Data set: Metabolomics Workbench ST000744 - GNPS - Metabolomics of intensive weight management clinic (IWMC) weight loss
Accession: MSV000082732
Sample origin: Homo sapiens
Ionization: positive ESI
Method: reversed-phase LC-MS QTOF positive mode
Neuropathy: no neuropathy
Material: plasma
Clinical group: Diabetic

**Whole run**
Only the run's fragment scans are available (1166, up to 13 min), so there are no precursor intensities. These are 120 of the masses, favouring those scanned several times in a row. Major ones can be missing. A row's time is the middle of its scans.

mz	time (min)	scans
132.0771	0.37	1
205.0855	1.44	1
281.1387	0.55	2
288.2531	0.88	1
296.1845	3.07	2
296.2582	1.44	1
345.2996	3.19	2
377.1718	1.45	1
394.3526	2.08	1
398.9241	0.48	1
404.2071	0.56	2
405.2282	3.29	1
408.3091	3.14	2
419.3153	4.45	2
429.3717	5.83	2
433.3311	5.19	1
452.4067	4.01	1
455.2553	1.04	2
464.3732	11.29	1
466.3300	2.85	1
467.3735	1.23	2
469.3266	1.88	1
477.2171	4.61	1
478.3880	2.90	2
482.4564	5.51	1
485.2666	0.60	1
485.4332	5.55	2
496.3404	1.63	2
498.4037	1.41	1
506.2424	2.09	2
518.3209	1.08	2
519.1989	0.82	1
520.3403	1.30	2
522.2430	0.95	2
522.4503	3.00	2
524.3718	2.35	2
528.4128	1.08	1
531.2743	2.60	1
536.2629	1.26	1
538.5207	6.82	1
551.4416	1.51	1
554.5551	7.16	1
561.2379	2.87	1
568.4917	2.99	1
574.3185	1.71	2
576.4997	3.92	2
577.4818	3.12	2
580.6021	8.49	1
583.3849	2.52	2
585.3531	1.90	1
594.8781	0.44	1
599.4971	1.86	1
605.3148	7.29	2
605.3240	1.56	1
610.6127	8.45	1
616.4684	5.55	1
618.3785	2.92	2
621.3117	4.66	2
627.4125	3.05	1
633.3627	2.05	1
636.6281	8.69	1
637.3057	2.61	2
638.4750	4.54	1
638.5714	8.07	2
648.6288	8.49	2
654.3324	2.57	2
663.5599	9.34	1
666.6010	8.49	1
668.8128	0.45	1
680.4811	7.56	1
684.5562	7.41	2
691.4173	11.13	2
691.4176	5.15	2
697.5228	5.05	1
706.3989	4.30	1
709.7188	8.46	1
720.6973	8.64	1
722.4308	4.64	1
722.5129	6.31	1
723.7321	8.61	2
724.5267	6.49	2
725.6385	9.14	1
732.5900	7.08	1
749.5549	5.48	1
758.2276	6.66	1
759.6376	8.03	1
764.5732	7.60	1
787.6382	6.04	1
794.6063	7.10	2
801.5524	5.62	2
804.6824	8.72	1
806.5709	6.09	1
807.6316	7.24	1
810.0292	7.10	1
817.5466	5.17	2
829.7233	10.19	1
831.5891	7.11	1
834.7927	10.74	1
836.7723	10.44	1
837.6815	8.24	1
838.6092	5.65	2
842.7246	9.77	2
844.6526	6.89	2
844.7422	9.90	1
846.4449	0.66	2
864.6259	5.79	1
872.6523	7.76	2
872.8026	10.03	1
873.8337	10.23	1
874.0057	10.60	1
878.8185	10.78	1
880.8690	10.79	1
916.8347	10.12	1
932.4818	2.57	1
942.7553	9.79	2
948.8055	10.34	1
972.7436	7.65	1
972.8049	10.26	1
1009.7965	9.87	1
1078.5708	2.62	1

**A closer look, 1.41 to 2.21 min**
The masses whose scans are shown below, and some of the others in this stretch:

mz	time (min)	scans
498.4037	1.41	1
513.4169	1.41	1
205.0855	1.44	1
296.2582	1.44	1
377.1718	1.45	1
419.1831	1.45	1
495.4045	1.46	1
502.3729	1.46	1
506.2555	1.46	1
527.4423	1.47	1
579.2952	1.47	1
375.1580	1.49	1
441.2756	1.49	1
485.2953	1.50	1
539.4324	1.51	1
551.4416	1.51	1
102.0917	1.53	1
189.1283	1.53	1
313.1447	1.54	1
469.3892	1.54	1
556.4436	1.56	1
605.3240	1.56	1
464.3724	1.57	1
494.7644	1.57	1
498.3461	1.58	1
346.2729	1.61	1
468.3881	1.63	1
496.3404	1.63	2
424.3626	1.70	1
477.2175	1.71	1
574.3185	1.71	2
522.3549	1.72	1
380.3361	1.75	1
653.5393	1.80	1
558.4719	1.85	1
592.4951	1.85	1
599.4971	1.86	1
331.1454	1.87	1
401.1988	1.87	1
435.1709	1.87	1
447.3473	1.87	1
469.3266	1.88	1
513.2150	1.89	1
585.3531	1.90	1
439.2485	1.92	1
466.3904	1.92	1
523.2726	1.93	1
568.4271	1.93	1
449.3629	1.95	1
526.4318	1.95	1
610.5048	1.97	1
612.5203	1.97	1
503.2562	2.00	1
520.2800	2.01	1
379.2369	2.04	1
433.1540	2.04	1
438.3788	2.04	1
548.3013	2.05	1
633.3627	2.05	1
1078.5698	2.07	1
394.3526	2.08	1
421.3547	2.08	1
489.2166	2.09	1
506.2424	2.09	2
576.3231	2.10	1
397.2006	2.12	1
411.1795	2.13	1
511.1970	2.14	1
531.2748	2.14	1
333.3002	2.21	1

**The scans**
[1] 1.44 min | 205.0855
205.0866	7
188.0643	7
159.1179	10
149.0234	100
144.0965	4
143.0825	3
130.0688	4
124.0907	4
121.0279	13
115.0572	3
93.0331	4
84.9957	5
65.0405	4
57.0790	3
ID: Mass differences fit C4H8 to 149.0234. Ranked ion formulas (unconfirmed): C12H13O3+, score 0.64. Assuming C12H13O3+: assigned product ions: 149.0234 C8H5O3+, 121.0279 C7H5O2+, 93.0331 C6H5O+. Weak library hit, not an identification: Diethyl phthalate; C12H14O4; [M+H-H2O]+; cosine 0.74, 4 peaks.

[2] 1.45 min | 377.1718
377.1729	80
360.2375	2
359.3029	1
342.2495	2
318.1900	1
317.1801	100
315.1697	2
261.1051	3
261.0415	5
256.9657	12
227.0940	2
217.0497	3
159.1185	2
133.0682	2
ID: Tentative composition C22H26NaO4+. This ion alone may not settle the call. Much of the strong signal is not assigned to this ion.

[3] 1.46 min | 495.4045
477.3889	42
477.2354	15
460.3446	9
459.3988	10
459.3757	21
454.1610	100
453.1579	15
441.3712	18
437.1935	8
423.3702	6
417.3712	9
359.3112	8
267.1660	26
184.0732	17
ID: Mass differences fit 3 H2O to 441.3712. Assigned ions: 441.3712 C30H49O2+, 417.3712 C28H49O2+. Tentative composition C30H55O5+.

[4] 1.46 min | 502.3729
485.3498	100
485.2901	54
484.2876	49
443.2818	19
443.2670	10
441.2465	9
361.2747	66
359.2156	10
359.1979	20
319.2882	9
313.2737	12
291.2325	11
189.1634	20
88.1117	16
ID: Low-mass fragments fit 88.1117 C5H14N+.

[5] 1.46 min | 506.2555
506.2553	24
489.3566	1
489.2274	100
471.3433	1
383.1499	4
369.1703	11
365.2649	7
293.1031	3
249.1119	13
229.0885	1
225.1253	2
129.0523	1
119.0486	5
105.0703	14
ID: Mass differences fit NH3 to 489.2274. Fragments: 489.2274 C30H33O6+, 369.1703 C22H25O5+, 249.1119 C14H17O4+, 119.0486 C8H7O+, 105.0703 C8H9+. Tentative composition C30H36NO6+. Confidence 0.57.

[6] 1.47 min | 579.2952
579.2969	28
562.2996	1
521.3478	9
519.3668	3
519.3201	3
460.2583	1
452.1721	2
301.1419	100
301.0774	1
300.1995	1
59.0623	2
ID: Composition C32H44NaO8+; not identified further. A better scan would help confirm this. Confidence 0.96.

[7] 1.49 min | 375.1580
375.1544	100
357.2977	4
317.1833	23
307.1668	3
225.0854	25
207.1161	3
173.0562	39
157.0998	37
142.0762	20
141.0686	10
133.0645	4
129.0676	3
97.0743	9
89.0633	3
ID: Unknown.

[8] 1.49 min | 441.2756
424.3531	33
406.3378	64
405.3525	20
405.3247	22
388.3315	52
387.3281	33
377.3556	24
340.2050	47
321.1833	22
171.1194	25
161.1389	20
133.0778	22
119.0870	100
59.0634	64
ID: Low-mass fragments fit 161.1389 C6H17N4O+.

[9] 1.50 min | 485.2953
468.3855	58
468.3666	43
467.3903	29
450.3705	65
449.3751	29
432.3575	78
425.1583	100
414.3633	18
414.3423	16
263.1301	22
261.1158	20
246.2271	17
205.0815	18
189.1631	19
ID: No annotation.

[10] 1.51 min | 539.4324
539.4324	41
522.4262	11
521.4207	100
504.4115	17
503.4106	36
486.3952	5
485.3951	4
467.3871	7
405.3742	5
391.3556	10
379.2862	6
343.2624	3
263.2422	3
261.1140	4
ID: Mass differences fit H2O to 521.4207, 2 H2O to 503.4106. Fragment formulas: 521.4207 C32H57O5+, 503.4106 C32H55O4+, 391.3556 C26H47O2+. C32H59O6+; most likely C32H58O6 as [M+H]+. No structure assigned. Confidence 0.72.
Structure candidates for C32H58O6 [M+H]+, most likely first: 13,20-dioxodotriacontanedioic acid, O=C(O)CCCCCCCCCCCC(=O)CCCCCCC(=O)CCCCCCCCCCCC(=O)O 11% | not listed 89%

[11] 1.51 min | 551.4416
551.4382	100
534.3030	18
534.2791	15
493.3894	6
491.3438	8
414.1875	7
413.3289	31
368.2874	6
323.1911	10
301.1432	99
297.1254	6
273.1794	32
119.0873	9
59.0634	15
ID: Ranked ion formulas (unconfirmed): C32H59N2O5+, score 0.18.

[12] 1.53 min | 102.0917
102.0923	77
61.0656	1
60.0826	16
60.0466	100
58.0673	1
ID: Tentative composition C5H12NO+.

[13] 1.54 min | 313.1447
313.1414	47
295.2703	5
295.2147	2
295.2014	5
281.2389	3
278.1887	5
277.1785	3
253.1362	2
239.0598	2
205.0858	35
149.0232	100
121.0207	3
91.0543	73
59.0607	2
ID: [M+H]+ of C19H20O4; probably Benzyl butyl phthalate, CCCCOC(=O)c1ccccc1C(=O)OCc1ccccc1 or a near isomer. Confidence 0.79. Class: Benzene and substituted derivatives.
Structure candidates for C19H20O4 [M+H]+, most likely first: Benzyl butyl phthalate, CCCCOC(=O)c1ccccc1C(=O)OCc1ccccc1 44% | not listed 56%

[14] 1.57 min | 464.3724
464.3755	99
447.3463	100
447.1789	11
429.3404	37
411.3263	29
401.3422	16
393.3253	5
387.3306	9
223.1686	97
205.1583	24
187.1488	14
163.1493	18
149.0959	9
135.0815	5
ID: Mass differences fit NH3 to 447.3463. C28H50NO4+; most likely C28H46O4 as [M+NH4]+. No structure assigned. Confidence 0.77.

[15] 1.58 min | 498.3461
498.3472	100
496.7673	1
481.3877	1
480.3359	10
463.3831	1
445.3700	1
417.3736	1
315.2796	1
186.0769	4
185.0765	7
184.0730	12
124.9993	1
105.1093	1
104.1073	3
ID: Mass differences fit H2O to 480.3359. Tentative composition C24H51NO7P+. What was isolated is the M+2 isotope of that ion. Confidence 0.84.

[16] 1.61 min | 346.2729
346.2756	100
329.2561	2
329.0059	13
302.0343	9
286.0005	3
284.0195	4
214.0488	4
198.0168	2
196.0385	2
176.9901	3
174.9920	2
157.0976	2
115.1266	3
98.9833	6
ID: No confident match or formula.

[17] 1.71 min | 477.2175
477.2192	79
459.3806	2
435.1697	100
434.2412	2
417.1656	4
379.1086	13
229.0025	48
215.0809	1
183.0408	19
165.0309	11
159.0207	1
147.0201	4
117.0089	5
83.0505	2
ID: Mass differences fit C3H6 to 435.1697. Assigned product ions: 435.1697 C19H33O7P2+, 379.1086 C15H25O7P2+, 229.0025 C5H11O6P2+, 165.0309 C5H10O4P+. Tentative composition C22H39O7P2+. Confidence 0.74. Class: Benzene and substituted derivatives.

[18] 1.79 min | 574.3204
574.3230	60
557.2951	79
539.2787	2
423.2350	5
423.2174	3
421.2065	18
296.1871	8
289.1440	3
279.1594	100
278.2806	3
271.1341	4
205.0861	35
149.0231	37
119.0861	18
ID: Mass differences fit NH3 to 557.2951. Low-mass fragments fit 119.0861 C9H11+. Ranked ion formulas (unconfirmed): C32H48NO6S+, score 0.44.

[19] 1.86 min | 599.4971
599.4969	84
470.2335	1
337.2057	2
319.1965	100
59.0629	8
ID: Tentative composition C34H67N2O6+. This ion alone may not settle the call.

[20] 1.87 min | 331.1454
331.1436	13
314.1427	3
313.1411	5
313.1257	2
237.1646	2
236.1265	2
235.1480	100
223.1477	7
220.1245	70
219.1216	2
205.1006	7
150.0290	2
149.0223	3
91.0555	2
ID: Ranked ion formulas (unconfirmed): C18H20FN2O3+, score 0.38.

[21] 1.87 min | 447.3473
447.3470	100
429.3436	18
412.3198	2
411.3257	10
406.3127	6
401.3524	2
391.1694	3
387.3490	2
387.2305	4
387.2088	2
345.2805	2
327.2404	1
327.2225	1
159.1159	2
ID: Mass differences fit 2 H2O to 411.3257. Fragments: 411.3257 C28H43O2+, 345.2805 C23H37O2+. Tentative composition C28H47O4+.

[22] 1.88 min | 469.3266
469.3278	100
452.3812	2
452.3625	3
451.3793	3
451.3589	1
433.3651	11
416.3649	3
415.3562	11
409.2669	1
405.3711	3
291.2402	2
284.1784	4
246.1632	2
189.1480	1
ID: Tentative composition C28H46NaO4+. This ion alone may not settle the call.

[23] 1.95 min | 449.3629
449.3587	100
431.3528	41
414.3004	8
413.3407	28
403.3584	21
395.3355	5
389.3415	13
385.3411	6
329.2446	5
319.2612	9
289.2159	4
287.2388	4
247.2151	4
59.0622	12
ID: Mass differences fit H2O to 431.3528, 2 H2O to 413.3407, CH2O2 to 403.3584, C2H4O2 to 389.3415. Ranked ion formulas (unconfirmed): C28H49O4+, score 0.96. Assuming C28H49O4+: assigned product ions: 431.3528 C28H47O3+, 413.3407 C28H45O2+.

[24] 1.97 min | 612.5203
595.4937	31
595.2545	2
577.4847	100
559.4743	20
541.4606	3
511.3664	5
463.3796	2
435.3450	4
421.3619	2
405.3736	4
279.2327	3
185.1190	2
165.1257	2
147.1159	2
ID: Mass differences fit NH3 to 595.4937, H2O + NH3 to 577.4847. Fragments: 595.4937 C36H67O6+, 577.4847 C36H65O5+. C36H70NO6+; most likely C36H66O6 as [M+NH4]+. No structure assigned. Confidence 0.84.

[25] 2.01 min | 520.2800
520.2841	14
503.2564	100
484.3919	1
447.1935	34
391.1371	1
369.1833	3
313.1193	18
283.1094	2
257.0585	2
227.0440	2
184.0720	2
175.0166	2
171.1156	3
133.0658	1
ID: Ranked ion formulas (unconfirmed): C30H38N3O5+, score 0.46.

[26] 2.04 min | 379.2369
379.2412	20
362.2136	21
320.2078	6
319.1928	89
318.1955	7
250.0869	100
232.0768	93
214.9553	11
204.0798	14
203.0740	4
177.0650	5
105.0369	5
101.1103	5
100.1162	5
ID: Assigned ions: 362.2136 C24H28NO2+, 250.0869 C16H12NO2+, 204.0798 C15H10N+. [M+NH4]+ of C24H27NO2, probably Octocrylene, CCCCC(CC)COC(=O)C(C#N)=C(c1ccccc1)c1ccccc1. Confidence 0.88. Class: Benzene and substituted derivatives.
Structure candidates for C24H27NO2 [M+NH4]+, most likely first: Octocrylene, CCCCC(CC)COC(=O)C(C#N)=C(c1ccccc1)c1ccccc1 88% | not listed 12%

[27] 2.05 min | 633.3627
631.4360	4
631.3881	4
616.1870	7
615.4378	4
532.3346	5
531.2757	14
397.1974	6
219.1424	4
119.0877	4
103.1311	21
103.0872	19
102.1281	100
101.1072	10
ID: Low-mass fragments fit 103.0872 C4H11N2O+, 102.1281 C6H16N+, 101.1072 C5H13N2+.

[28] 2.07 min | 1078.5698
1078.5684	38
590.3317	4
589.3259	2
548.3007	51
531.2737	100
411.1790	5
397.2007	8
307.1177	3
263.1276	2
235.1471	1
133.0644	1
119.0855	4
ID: Tentative composition C66H80NO12+. This ion alone may not settle the call. Much of the strong signal is not assigned to this ion.

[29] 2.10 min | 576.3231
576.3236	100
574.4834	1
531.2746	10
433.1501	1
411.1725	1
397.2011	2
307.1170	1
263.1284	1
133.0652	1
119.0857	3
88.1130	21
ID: Low-mass fragments fit 119.0857 C9H11+, 88.1130 C5H14N+.

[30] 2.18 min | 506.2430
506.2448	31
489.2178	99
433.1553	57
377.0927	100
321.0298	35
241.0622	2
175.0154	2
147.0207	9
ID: Mass differences fit NH3 to 489.2178. Assigned product ions: 489.2178 C23H39O7P2+, 433.1553 C19H31O7P2+, 377.0927 C15H23O7P2+. C23H42NO7P2+; most likely C23H38O7P2 as [M+NH4]+. No structure assigned. Confidence 0.81.
Structure candidates for C23H38O7P2 [M+NH4]+, most likely first: CC(C)(C)c1cc(C(C)(C)C)c(OP2OCC3(CO2)COP(=O)(O)OC3)c(C(C)(C)C)c1 (in silico) 18% | not listed 82%

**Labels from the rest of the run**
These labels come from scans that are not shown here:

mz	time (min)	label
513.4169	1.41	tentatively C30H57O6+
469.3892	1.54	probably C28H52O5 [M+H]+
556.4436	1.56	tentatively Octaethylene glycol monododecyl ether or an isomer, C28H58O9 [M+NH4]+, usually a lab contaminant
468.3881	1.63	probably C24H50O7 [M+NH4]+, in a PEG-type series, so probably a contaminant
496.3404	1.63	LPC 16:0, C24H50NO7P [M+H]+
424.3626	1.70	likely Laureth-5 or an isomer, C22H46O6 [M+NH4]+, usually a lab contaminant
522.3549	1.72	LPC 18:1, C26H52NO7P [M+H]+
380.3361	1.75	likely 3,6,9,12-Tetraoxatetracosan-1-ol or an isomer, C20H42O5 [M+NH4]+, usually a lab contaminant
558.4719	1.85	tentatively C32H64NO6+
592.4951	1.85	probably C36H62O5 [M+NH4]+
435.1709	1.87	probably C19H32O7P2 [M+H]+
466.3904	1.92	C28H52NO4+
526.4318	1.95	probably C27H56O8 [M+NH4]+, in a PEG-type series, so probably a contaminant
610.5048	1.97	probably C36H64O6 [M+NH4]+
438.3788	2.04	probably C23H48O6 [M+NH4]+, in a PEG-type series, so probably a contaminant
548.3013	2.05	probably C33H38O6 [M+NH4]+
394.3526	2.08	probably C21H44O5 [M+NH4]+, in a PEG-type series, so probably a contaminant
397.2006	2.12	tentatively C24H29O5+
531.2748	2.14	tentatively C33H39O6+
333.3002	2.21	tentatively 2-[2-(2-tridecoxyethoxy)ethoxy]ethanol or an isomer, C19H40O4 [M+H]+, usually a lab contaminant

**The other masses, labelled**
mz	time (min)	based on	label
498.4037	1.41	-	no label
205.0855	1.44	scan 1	no label
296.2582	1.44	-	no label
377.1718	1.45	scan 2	tentatively C22H26NaO4+ (the spectrum may be mixed)
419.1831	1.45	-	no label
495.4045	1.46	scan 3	tentatively C30H55O5+
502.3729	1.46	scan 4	no label
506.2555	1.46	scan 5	tentatively C30H36NO6+
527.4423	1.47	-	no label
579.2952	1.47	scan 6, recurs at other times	probably C32H44NaO8+ (perhaps background, or a peak's tail)
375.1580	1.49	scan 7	no label
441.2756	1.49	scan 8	no label
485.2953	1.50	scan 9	no label
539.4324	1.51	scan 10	probably C32H58O6 [M+H]+
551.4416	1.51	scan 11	no label
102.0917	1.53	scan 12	tentatively C5H12NO+
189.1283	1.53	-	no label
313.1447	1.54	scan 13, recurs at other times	likely Benzyl butyl phthalate or an isomer, C19H20O4 [M+H]+, usually a lab contaminant (perhaps background, or a peak's tail)
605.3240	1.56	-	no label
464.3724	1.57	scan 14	probably C28H46O4 [M+NH4]+
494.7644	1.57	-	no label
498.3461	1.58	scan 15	perhaps an isotope peak of C24H51NO7P+
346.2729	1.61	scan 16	no label
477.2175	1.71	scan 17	tentatively C22H39O7P2+
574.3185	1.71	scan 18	no label
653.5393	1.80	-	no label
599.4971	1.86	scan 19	tentatively C34H67N2O6+
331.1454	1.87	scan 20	no label
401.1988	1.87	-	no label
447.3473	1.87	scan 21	tentatively C28H47O4+
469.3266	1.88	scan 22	tentatively C28H46NaO4+
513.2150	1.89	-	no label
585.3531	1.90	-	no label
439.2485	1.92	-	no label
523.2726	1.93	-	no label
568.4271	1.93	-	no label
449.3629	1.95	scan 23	no label
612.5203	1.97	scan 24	probably C36H66O6 [M+NH4]+
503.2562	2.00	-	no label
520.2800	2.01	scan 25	no label
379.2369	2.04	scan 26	likely Octocrylene, C24H27NO2 [M+NH4]+, usually a lab contaminant
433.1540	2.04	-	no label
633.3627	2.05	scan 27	no label
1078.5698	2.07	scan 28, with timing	probably [2M+NH4]+ of the molecule that gives 548.3013 (C33H38O6)
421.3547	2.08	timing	probably [M+H]+ of the molecule that gives 438.3788 (C23H48O6), in a PEG-type series, so probably a contaminant
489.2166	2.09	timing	probably [M+H]+ of the molecule that gives 506.2424 (C23H38O7P2)
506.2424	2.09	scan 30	probably C23H38O7P2 [M+NH4]+
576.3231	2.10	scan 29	no label
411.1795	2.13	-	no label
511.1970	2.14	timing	probably [M+Na]+ of the molecule that gives 506.2424 (C23H38O7P2)

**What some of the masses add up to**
- At 2.04 min, 2 masses probably come from one molecule, C23H48O6, in a PEG-type series, so probably a contaminant: 438.3788 [M+NH4]+ and 421.3547 [M+H]+.
- At 2.05 min, 2 masses probably come from one molecule, C33H38O6: 548.3013 [M+NH4]+ and 1078.5698 [2M+NH4]+.
- At 2.09 min, 3 masses probably come from one molecule, C23H38O7P2: 506.2424 [M+NH4]+, 489.2166 [M+H]+ and 511.1970 [M+Na]+.